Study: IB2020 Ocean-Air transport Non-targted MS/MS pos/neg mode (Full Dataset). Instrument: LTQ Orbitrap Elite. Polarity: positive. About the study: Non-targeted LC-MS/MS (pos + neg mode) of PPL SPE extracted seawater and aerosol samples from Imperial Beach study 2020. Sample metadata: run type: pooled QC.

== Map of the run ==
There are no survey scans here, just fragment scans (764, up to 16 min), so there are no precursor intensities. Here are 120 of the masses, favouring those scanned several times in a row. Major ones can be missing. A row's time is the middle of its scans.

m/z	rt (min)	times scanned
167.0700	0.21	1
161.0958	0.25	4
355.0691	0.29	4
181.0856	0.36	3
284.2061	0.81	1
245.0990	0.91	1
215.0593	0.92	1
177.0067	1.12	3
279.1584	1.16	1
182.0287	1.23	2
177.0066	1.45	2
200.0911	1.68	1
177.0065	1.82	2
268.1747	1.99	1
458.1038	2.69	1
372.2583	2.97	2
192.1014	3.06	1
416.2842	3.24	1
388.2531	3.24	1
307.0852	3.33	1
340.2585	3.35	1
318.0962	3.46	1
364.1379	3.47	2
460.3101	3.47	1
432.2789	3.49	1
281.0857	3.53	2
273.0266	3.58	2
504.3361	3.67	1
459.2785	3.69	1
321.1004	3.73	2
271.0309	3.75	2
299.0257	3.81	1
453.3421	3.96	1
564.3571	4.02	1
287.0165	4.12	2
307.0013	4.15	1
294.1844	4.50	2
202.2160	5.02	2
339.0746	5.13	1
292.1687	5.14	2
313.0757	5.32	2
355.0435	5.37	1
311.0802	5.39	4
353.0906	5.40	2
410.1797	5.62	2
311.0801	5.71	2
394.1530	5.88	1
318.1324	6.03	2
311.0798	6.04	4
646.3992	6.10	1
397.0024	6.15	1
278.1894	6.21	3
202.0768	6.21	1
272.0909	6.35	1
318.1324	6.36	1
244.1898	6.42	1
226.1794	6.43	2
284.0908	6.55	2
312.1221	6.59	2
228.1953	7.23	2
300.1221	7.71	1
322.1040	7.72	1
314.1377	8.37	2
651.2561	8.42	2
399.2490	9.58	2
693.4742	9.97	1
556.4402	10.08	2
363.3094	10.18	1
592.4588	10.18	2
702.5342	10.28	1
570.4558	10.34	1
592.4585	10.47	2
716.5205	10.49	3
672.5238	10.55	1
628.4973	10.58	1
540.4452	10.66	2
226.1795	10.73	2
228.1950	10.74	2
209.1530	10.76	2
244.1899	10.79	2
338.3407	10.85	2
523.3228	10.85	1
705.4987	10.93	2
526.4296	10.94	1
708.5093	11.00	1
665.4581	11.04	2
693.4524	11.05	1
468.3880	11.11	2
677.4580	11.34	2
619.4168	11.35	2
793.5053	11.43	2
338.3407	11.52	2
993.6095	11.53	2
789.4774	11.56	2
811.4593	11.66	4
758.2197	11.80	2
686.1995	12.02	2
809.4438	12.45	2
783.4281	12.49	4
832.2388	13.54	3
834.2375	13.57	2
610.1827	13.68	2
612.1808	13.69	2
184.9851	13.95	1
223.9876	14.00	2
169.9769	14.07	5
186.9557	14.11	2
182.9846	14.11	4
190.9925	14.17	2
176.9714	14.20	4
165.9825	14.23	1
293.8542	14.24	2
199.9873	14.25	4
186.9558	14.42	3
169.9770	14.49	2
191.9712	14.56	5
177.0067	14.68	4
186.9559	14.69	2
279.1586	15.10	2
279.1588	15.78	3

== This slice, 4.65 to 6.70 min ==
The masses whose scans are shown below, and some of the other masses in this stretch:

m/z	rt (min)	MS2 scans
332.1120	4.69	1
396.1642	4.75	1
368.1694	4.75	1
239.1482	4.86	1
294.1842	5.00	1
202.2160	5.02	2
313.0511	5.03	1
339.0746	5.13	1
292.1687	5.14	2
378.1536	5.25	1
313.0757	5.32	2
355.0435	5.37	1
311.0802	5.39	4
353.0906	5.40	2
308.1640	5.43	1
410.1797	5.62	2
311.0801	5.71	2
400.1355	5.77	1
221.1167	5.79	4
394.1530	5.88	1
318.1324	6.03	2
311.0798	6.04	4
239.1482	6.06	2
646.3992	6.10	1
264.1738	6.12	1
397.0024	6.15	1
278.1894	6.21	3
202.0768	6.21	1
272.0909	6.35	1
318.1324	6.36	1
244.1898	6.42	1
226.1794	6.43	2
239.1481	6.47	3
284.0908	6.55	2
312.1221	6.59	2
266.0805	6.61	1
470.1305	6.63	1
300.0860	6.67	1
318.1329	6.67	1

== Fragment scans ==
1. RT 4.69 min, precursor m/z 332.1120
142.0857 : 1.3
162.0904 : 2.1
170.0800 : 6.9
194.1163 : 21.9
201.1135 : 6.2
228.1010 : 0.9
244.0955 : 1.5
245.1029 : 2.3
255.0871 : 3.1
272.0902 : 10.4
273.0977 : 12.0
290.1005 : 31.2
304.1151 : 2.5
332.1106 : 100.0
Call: Tentative composition C17H18NO6+.
Annotated peaks: 142.0857 C7H12NO2+ | 162.0904 C10H12NO+ | 170.0800 C8H12NO3+ | 201.1135 C13H15NO+• | 244.0955 C14H14NO3+ (loss of C3H4O3) | 272.0902 C15H14NO4+ (loss of C2H4O2) | 273.0977 C15H15NO4+• | 290.1005 C15H16NO5+ (loss of C2H2O) | 304.1151 C16H18NO5+ (loss of CO) | 332.1106 C17H18NO6+ (precursor)

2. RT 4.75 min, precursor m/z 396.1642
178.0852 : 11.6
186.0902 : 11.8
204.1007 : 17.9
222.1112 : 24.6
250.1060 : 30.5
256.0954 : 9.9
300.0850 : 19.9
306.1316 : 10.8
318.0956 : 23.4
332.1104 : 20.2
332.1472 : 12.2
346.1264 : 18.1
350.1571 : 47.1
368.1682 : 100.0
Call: Ion C19H26NO8+, likely [M+H]+ of C19H25NO8; structure open.
Annotated peaks: 178.0852 C10H12NO2+ | 186.0902 C12H12NO+ | 204.1007 C12H14NO2+ | 222.1112 C12H16NO3+ | 250.1060 C13H16NO4+ | 300.0850 C16H14NO5+ | 306.1316 C16H20NO5+ (loss of C3H6O3) | 318.0956 C16H16NO6+ | 332.1104 C17H18NO6+ | 332.1472 C18H22NO5+ (loss of CH2O2 + H2O) | 346.1264 C18H20NO6+ | 350.1571 C18H24NO6+ (loss of CH2O2) | 368.1682 C18H26NO7+ (loss of CO)

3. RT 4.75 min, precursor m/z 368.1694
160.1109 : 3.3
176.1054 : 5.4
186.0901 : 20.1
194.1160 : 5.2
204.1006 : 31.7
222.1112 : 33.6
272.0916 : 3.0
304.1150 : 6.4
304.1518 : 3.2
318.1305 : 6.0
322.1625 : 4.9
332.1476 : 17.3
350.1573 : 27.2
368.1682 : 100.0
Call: The ion is C18H26NO7+.
Annotated peaks: 160.1109 C11H14N+ | 176.1054 C11H14NO+ | 186.0901 C12H12NO+ | 194.1160 C11H16NO2+ | 204.1006 C12H14NO2+ | 222.1112 C12H16NO3+ | 304.1150 C16H18NO5+ | 304.1518 C17H22NO4+ (loss of CH2O2 + H2O) | 318.1305 C17H20NO5+ | 322.1625 C17H24NO5+ (loss of CH2O2) | 332.1476 C18H22NO5+ (loss of 2 H2O) | 350.1573 C18H24NO6+ (loss of H2O) | 368.1682 C18H26NO7+ (precursor)

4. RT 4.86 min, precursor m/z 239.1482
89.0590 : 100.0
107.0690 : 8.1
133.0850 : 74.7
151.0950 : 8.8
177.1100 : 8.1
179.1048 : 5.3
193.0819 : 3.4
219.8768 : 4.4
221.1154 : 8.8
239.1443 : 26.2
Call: Tentatively pentaethylene glycol, OCCOCCOCCOCCOCCO (C10H22O6, [M+H]+).
Candidates for C10H22O6 [M+H]+, with the chance of each: pentaethylene glycol, OCCOCCOCCOCCOCCO 0.61 | something else 0.39
Annotated peaks: 89.0590 C4H9O2+ | 107.0690 C4H11O3+ | 133.0850 C6H13O3+ | 151.0950 C6H15O4+ (loss of C4H8O2)

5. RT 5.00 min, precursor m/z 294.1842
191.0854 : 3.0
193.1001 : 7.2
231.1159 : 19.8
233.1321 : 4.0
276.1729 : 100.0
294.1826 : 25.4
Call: Neutral losses: H2O to 276.1729. Formula candidates: C20H24NO+ 0.93. Top candidate: [M+H]+ of C20H23NO. If C20H24NO+: fragments: 276.1729 C20H22N+, 231.1159 C18H15+, 193.1001 C15H13+.

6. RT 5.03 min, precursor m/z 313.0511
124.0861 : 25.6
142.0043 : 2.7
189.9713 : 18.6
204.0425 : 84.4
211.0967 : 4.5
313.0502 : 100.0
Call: Tentatively Cc1cc(C)nc(NS(=O)(=O)c2ccc(N)c(Cl)c2)n1 (C12H13ClN4O2S, [M+H]+).
Candidates for C12H13ClN4O2S [M+H]+, with the chance of each: Cc1cc(C)nc(NS(=O)(=O)c2ccc(N)c(Cl)c2)n1 0.54 | Cc1cc(C)nc(NS(=O)(=O)c2ccc(N)cc2Cl)n1 0.16 | Cc1cc(C)nc(NS(=O)(=O)c2ccc(NCl)cc2)n1 0.04 | something else 0.26
Annotated peaks: 124.0861 C6H10N3+ | 189.9713 C6H5ClNO2S+ | 204.0425 C11H9ClN2+• | 211.0967 C12H11N4+ | 313.0502 C12H14ClN4O2S+ (precursor)

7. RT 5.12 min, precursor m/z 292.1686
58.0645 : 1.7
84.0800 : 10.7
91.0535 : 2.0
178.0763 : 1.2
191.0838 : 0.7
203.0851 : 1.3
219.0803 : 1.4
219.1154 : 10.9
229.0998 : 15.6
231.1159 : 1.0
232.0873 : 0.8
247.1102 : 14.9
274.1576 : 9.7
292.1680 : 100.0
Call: Ion C20H22NO+, likely [M+H]+ of C20H21NO; structure open.
Candidates for C20H21NO [M+H]+, with the chance of each: CN(C)CCC=C1c2ccccc2C2OC2c2ccccc21 0.24 | CN(C)CCC=C1c2ccccc2CC(=O)c2ccccc21 (in silico) 0.14 | something else 0.62
Annotated peaks: 58.0645 C3H8N+ | 84.0800 C5H10N+ | 91.0535 C7H7+ | 191.0838 C15H11+ | 203.0851 C16H11+ (loss of C4H11NO) | 219.1154 C17H15+ (loss of C3H7NO) | 229.0998 C18H13+ | 231.1159 C18H15+ (loss of C2H7NO) | 247.1102 C18H15O+ (loss of C2H7N) | 274.1576 C20H20N+ (loss of H2O) | 292.1680 C20H22NO+ (precursor)

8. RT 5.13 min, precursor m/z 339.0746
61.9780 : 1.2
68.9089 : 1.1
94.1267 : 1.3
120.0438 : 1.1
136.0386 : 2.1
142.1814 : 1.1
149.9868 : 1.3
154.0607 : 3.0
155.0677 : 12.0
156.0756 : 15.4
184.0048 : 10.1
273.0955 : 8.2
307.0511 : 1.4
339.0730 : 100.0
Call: Ion C13H15N4O5S+, likely [M+H]+ of C13H14N4O5S; structure open.
Candidates for C13H14N4O5S [M+H]+, with the chance of each: COc1cc(NS(=O)(=O)c2ccc(NC=O)cc2)nc(OC)n1 0.49 | COc1cc(OC)nc(NS(=O)(=O)c2ccc(NC=O)cc2)n1 (in silico) 0.06 | something else 0.45
Annotated peaks: 120.0438 C7H6NO+ | 136.0386 C7H6NO2+ | 154.0607 C6H8N3O2+ | 155.0677 C6H9N3O2+• | 156.0756 C6H10N3O2+ | 184.0048 C7H6NO3S+ | 273.0955 C13H13N4O3+ (loss of H2O2S) | 339.0730 C13H15N4O5S+ (precursor)

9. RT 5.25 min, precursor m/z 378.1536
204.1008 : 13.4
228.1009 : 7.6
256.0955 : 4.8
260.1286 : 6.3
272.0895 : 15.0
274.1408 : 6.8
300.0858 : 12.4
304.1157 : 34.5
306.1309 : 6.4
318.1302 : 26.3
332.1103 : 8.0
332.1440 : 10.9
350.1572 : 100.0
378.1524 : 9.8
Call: Ion C19H24NO7+, likely [M+H]+ of C19H23NO7; structure open.
Annotated peaks: 204.1008 C12H14NO2+ | 228.1009 C14H14NO2+ | 256.0955 C15H14NO3+ | 272.0895 C15H14NO4+ | 304.1157 C16H18NO5+ (loss of C3H6O2) | 306.1309 C16H20NO5+ (loss of C3H4O2) | 332.1103 C17H18NO6+ (loss of C2H6O) | 350.1572 C18H24NO6+ (loss of CO) | 378.1524 C19H24NO7+ (precursor)

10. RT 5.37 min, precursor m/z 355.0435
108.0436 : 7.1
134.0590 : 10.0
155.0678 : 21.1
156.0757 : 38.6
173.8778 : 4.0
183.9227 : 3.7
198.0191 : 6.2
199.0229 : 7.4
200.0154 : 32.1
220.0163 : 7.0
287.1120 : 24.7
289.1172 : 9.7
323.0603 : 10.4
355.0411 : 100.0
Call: Small ions: 108.0436 C6H6NO+.

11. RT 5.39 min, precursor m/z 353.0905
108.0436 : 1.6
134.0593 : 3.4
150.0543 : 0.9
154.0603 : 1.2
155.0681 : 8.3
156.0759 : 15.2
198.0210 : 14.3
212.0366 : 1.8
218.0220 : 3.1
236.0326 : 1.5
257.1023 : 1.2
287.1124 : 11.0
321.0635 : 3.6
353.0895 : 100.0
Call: Putatively N4-Acetylsulfadimethoxine (C14H16N4O5S, [M+H]+): COc1cc(OC)nc(NS(=O)(=O)c2ccc(NC(C)=O)cc2)n1.
Annotated peaks: 108.0436 C6H6NO+ | 134.0593 C8H8NO+ from *c1ccc(NC(C)=O)cc1 | 150.0543 C8H8NO2+ | 154.0603 C6H8N3O2+ from *Nc1nc(OC)cc(OC)n1 | 155.0681 C6H9N3O2+• | 156.0759 C6H10N3O2+ from *Nc1nc(OC)cc(OC)n1 | 198.0210 C8H8NO3S+ from *S(=O)(=O)c1ccc(NC(C)=O)cc1 | 212.0366 C9H10NO3S+ | 218.0220 C6H8N3O4S+ from *S(=O)(=O)Nc1nc(OC)cc(OC)n1 | 257.1023 C13H13N4O2+ (loss of CH4O3S) | 287.1124 C14H15N4O3+ (loss of H2O2S) | 321.0635 C13H13N4O4S+ (loss of CH4O) | 353.0895 C14H17N4O5S+ (precursor)

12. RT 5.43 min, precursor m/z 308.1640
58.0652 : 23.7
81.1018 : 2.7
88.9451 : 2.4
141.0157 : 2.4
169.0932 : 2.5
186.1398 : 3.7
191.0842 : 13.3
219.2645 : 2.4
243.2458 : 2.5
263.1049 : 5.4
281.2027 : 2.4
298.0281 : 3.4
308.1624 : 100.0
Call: The ion is C20H22NO2+. This scan alone may not settle the call.
Annotated peaks: 58.0652 C3H8N+ | 186.1398 C14H18+• | 191.0842 C15H11+ | 263.1049 C18H15O2+ (loss of C2H7N) | 308.1624 C20H22NO2+ (precursor)

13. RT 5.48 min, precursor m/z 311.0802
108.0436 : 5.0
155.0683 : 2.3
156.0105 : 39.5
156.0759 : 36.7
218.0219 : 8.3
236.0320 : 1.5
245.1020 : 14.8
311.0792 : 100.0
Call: Putatively Sulfadimethoxine (C12H14N4O4S, [M+H]+): COc1cc(NS(=O)(=O)c2ccc(N)cc2)nc(OC)n1 Stereochemistry is not determined.
Annotated peaks: 108.0436 C6H6NO+ | 156.0105 C6H6NO2S+ from *S(=O)(=O)c1ccc(N)cc1 | 156.0759 C6H10N3O2+ from *Nc1cc(OC)nc(OC)n1 | 218.0219 C6H8N3O4S+ from *S(=O)(=O)Nc1cc(OC)nc(OC)n1 | 245.1020 C12H13N4O2+ (loss of H2O2S) | 311.0792 C12H15N4O4S+ (precursor)

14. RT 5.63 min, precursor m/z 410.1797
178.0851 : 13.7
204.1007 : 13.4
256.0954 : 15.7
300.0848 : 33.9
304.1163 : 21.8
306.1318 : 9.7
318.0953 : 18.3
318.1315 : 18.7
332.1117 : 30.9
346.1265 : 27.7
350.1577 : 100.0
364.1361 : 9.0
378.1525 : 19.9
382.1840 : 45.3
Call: Ion C20H28NO8+, likely [M+H]+ of C20H27NO8; structure open.
Annotated peaks: 178.0851 C10H12NO2+ | 204.1007 C12H14NO2+ | 304.1163 C16H18NO5+ | 306.1318 C16H20NO5+ | 318.1315 C17H20NO5+ (loss of C3H8O3) | 332.1117 C17H18NO6+ | 346.1265 C18H20NO6+ | 350.1577 C18H24NO6+ (loss of C2H4O2) | 364.1361 C18H22NO7+ (loss of C2H6O) | 378.1525 C19H24NO7+ (loss of CH4O) | 382.1840 C19H28NO7+ (loss of CO)

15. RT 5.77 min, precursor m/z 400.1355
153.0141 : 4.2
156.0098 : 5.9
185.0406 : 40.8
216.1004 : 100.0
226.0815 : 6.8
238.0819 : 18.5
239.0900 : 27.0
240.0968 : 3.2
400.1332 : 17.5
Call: Ion C19H23NNaO7+, likely [M+Na]+ of C19H23NO7; structure open.
Annotated peaks: 153.0141 C5H6NaO4+ | 185.0406 C6H10NaO5+ | 216.1004 C13H14NO2+ | 226.0815 C12H13NNaO2+ | 238.0819 C13H13NNaO2+ | 239.0900 C12H15O5+ | 400.1332 C19H23NNaO7+ (precursor)

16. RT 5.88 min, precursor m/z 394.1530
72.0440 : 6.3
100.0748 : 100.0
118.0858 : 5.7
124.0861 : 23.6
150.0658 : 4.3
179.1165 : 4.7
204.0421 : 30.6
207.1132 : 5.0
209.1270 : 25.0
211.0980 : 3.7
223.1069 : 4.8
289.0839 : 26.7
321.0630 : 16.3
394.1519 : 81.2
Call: Small ions: 124.0861 C6H10N3+, 118.0858 C5H12NO2+, 100.0748 C5H10NO+, 72.0440 C3H6NO+. Formula candidates: C17H24N5O4S+ 0.18.

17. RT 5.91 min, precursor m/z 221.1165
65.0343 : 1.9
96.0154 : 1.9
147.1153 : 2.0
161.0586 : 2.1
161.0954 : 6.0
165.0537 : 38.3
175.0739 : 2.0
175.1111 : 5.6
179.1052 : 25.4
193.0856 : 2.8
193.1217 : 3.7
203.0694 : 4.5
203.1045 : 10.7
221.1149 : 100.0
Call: Ion C13H17O3+, likely [M+H]+ of C13H16O3; structure open.
Annotated peaks: 147.1153 C11H15+ (loss of C2H2O3) | 161.0586 C10H9O2+ (loss of C3H8O) | 161.0954 C11H13O+ (loss of C2H4O2) | 165.0537 C9H9O3+ (loss of C4H8) | 175.0739 C11H11O2+ (loss of C2H6O) | 175.1111 C12H15O+ (loss of CH2O2) | 179.1052 C11H15O2+ (loss of C2H2O) | 193.0856 C11H13O3+ (loss of C2H4) | 193.1217 C12H17O2+ (loss of CO) | 203.1045 C13H15O2+ (loss of H2O) | 221.1149 C13H17O3+ (precursor)

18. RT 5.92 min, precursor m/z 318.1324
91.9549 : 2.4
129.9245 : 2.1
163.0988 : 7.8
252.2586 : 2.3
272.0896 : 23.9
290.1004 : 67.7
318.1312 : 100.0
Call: Ion C17H20NO5+, likely [M+H]+ of C17H19NO5; structure open.
Annotated peaks: 163.0988 C10H13NO+• | 272.0896 C15H14NO4+ (loss of C2H6O) | 290.1004 C15H16NO5+ (loss of C2H4) | 318.1312 C17H20NO5+ (precursor)

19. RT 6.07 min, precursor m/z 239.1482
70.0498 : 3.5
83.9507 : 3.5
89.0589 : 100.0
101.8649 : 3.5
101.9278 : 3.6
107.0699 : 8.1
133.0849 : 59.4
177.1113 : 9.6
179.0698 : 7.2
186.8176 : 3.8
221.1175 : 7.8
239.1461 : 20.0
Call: Tentatively pentaethylene glycol, OCCOCCOCCOCCOCCO (C10H22O6, [M+H]+).
Candidates for C10H22O6 [M+H]+, with the chance of each: pentaethylene glycol, OCCOCCOCCOCCOCCO 0.60 | something else 0.40
Annotated peaks: 89.0589 C4H9O2+ | 107.0699 C4H11O3+ | 133.0849 C6H13O3+ | 177.1113 C8H17O4+ (loss of C2H6O2) | 239.1461 C10H23O6+ (precursor)

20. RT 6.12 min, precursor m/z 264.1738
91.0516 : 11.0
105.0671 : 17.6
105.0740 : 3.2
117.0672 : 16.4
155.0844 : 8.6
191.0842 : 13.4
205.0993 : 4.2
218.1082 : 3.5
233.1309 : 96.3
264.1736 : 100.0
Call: The ion is C19H22N+. This scan alone may not settle the call.
Annotated peaks: 155.0844 C12H11+ | 191.0842 C15H11+ (loss of C4H11N) | 205.0993 C16H13+ (loss of C3H9N) | 233.1309 C18H17+ (loss of CH5N) | 264.1736 C19H22N+ (precursor)

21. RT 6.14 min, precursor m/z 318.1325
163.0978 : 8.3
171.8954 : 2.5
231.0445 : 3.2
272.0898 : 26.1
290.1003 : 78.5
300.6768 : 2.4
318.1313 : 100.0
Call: Tentative composition C17H20NO5+. This scan alone may not settle the call.
Annotated peaks: 163.0978 C10H13NO+• | 272.0898 C15H14NO4+ (loss of C2H6O) | 290.1003 C15H16NO5+ (loss of C2H4) | 318.1313 C17H20NO5+ (precursor)

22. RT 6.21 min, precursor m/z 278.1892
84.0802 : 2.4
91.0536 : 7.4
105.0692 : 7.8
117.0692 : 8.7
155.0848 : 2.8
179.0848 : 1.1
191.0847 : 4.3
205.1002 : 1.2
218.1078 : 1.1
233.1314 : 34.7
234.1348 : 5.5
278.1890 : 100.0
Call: Neutral formula C20H23N ([M+H]+); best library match Amitriptyline, SMILES CN(C)CCC=C1c2ccccc2CCc2ccccc21.
Annotated peaks: 84.0802 C5H10N+ | 91.0536 C7H7+ benzyl/tropylium | 105.0692 C8H9+ | 117.0692 C9H9+ | 155.0848 C12H11+ | 179.0848 C14H11+ (loss of C6H13N) | 191.0847 C15H11+ (loss of C5H13N) | 205.1002 C16H13+ from *C=C1c2ccccc2CCc2ccccc21 | 233.1314 C18H17+ (loss of C2H7N) | 278.1890 C20H24N+ (precursor)

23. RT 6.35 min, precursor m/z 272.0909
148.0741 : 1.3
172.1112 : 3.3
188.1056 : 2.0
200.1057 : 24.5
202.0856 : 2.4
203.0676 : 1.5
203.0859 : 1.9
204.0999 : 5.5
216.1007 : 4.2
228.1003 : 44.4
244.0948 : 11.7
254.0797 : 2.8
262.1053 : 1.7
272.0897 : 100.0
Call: The ion is C15H14NO4+.
Annotated peaks: 172.1112 C12H14N+ (loss of C3O4) | 188.1056 C12H14NO+ (loss of C3O3) | 200.1057 C13H14NO+ (loss of C2O3) | 202.0856 C12H12NO2+ (loss of C3H2O2) | 216.1007 C13H14NO2+ (loss of C2O2) | 228.1003 C14H14NO2+ (loss of CO2) | 244.0948 C14H14NO3+ (loss of CO) | 254.0797 C15H12NO3+ (loss of H2O) | 272.0897 C15H14NO4+ (precursor)

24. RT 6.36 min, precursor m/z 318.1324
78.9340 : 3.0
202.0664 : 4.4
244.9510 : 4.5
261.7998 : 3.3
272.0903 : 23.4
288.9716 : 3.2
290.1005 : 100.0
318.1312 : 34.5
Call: Tentative composition C17H20NO5+. This scan alone may not settle the call.
Annotated peaks: 272.0903 C15H14NO4+ (loss of C2H6O) | 290.1005 C15H16NO5+ (loss of C2H4) | 318.1312 C17H20NO5+ (precursor)

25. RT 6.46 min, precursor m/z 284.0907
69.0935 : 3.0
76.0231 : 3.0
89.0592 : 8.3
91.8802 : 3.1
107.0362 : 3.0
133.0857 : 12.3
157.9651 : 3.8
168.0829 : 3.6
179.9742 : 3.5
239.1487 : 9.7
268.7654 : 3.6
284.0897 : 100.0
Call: Tentative composition C16H14NO4+. This scan alone may not settle the call.

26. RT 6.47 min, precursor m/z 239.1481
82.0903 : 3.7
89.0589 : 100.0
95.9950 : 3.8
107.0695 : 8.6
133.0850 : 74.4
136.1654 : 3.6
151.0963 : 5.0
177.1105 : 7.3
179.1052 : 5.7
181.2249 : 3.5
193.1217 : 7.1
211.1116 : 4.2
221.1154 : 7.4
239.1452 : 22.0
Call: Tentative composition C10H23O6+. This spectrum alone may not be enough to confirm it.
Candidates for C10H22O6 [M+H]+, with the chance of each: pentaethylene glycol, OCCOCCOCCOCCOCCO 0.56 | something else 0.44
Annotated peaks: 89.0589 C4H9O2+ | 107.0695 C4H11O3+ | 133.0850 C6H13O3+ | 151.0963 C6H15O4+ (loss of C4H8O2) | 177.1105 C8H17O4+ (loss of C2H6O2) | 239.1452 C10H23O6+ (precursor)

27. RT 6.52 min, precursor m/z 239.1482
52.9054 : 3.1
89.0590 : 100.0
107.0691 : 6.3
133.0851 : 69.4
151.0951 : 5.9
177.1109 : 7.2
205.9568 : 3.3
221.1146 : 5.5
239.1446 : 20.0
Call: Tentatively pentaethylene glycol, OCCOCCOCCOCCOCCO (C10H22O6, [M+H]+).
Candidates for C10H22O6 [M+H]+, with the chance of each: pentaethylene glycol, OCCOCCOCCOCCOCCO 0.60 | something else 0.40
Annotated peaks: 89.0590 C4H9O2+ | 107.0691 C4H11O3+ | 133.0851 C6H13O3+ | 151.0951 C6H15O4+ (loss of C4H8O2) | 177.1109 C8H17O4+ (loss of C2H6O2) | 239.1446 C10H23O6+ (precursor)

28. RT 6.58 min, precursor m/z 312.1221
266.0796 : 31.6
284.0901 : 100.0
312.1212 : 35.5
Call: Ion C18H18NO4+, likely [M+H]+ of C18H17NO4; structure open.
Candidates for C18H17NO4 [M+H]+, with the chance of each: CCOC(=O)c1cc2c(n(-c3ccccc3)c1=O)CCCC2=O 0.07 | CCOC(=O)c1cc2c(=O)c3c(C)cc(C)cc3oc2nc1C 0.06 | something else 0.87
Annotated peaks: 266.0796 C16H12NO3+ (loss of C2H6O) | 284.0901 C16H14NO4+ (loss of C2H4) | 312.1212 C18H18NO4+ (precursor)

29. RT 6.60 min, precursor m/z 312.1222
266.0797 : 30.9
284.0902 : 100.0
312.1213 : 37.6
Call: Ion C18H18NO4+, likely [M+H]+ of C18H17NO4; structure open.
Candidates for C18H17NO4 [M+H]+, with the chance of each: CCOC(=O)c1cc2c(n(-c3ccccc3)c1=O)CCCC2=O 0.07 | CCOC(=O)c1cc2c(=O)c3c(C)cc(C)cc3oc2nc1C 0.06 | something else 0.87
Annotated peaks: 266.0797 C16H12NO3+ (loss of C2H6O) | 284.0902 C16H14NO4+ (loss of C2H4) | 312.1213 C18H18NO4+ (precursor)

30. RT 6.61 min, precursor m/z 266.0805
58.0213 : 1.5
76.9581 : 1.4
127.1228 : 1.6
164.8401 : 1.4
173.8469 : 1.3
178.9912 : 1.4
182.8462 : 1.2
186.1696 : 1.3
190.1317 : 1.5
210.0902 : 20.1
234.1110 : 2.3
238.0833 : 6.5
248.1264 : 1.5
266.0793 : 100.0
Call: Tentative composition C16H12NO3+. This scan alone may not settle the call.
Annotated peaks: 210.0902 C14H12NO+ (loss of C2O2) | 266.0793 C16H12NO3+ (precursor)

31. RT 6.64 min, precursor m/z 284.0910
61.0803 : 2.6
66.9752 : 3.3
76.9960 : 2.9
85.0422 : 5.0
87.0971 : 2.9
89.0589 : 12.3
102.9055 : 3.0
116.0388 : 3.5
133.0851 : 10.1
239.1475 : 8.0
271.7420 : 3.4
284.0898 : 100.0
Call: Tentative composition C16H14NO4+.

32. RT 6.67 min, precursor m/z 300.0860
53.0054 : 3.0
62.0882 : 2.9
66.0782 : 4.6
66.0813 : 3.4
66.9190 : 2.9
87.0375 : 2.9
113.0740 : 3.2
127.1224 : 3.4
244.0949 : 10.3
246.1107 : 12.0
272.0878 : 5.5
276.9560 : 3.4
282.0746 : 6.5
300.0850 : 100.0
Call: Neutral losses: H2O to 282.0746.

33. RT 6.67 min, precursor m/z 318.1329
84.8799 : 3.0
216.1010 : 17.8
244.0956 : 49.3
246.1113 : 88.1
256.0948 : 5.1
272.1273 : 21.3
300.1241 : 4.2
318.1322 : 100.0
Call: Ion C17H20NO5+, likely [M+H]+ of C17H19NO5; structure open.
Annotated peaks: 216.1010 C13H14NO2+ | 244.0956 C14H14NO3+ (loss of C3H6O2) | 246.1113 C14H16NO3+ (loss of C3H4O2) | 256.0948 C15H14NO3+ (loss of C2H6O2) | 318.1322 C17H20NO5+ (precursor)

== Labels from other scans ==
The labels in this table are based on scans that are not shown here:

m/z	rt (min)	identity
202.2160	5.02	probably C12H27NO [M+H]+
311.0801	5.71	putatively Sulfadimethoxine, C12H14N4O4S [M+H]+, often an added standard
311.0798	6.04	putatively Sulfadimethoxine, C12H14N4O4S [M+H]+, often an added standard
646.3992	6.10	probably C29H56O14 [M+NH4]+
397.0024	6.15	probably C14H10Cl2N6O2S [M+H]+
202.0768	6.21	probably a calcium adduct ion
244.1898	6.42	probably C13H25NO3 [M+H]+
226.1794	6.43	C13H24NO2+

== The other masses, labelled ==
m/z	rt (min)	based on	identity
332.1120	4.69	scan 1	tentatively C17H18NO6+
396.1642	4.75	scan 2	probably C19H25NO8 [M+H]+
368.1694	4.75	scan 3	C18H26NO7+
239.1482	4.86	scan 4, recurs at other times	tentatively pentaethylene glycol, C10H22O6 [M+H]+, usually a lab contaminant (perhaps background, or a peak's tail)
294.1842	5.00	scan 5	unknown
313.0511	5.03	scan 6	tentatively Cc1cc(C)nc(NS(=O)(=O)c2ccc(N)c(Cl)c2)n1, C12H13ClN4O2S [M+H]+, often an added standard
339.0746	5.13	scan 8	probably C13H14N4O5S [M+H]+
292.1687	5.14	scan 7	probably C20H21NO [M+H]+
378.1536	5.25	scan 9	probably C19H23NO7 [M+H]+
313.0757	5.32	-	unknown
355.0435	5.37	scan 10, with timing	probably [M+2Na-H]+ of the molecule that gives 311.0802 (putatively Sulfadimethoxine), often an added standard
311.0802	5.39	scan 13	putatively Sulfadimethoxine, C12H14N4O4S [M+H]+, often an added standard
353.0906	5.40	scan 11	putatively N4-Acetylsulfadimethoxine, C14H16N4O5S [M+H]+
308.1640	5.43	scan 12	probably C20H22NO2+
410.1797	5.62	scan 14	probably C20H27NO8 [M+H]+
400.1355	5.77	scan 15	probably C19H23NO7 [M+Na]+
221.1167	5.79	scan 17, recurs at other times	probably C13H16O3 [M+H]+ (perhaps background, or a peak's tail)
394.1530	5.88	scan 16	unknown
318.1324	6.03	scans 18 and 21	probably C17H19NO5 [M+H]+
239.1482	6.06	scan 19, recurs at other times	tentatively pentaethylene glycol, C10H22O6 [M+H]+, usually a lab contaminant (perhaps background, or a peak's tail)
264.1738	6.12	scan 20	probably C19H22N+
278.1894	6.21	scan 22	putatively Amitriptyline, C20H23N [M+H]+
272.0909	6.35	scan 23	C15H14NO4+
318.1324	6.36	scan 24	tentatively C17H20NO5+
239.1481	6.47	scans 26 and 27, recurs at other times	tentatively pentaethylene glycol, C10H22O6 [M+H]+, usually a lab contaminant (perhaps background, or a peak's tail)
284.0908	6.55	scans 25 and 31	tentatively C16H14NO4+
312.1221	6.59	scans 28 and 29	probably C18H17NO4 [M+H]+
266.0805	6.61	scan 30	tentatively C16H12NO3+
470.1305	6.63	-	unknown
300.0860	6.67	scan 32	unknown
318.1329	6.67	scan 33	probably C17H19NO5 [M+H]+

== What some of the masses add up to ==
- At 5.39 min, 2 masses probably come from one molecule, putatively Sulfadimethoxine (C12H14N4O4S), often an added standard: 311.0802 [M+H]+ and 355.0435 [M+2Na-H]+.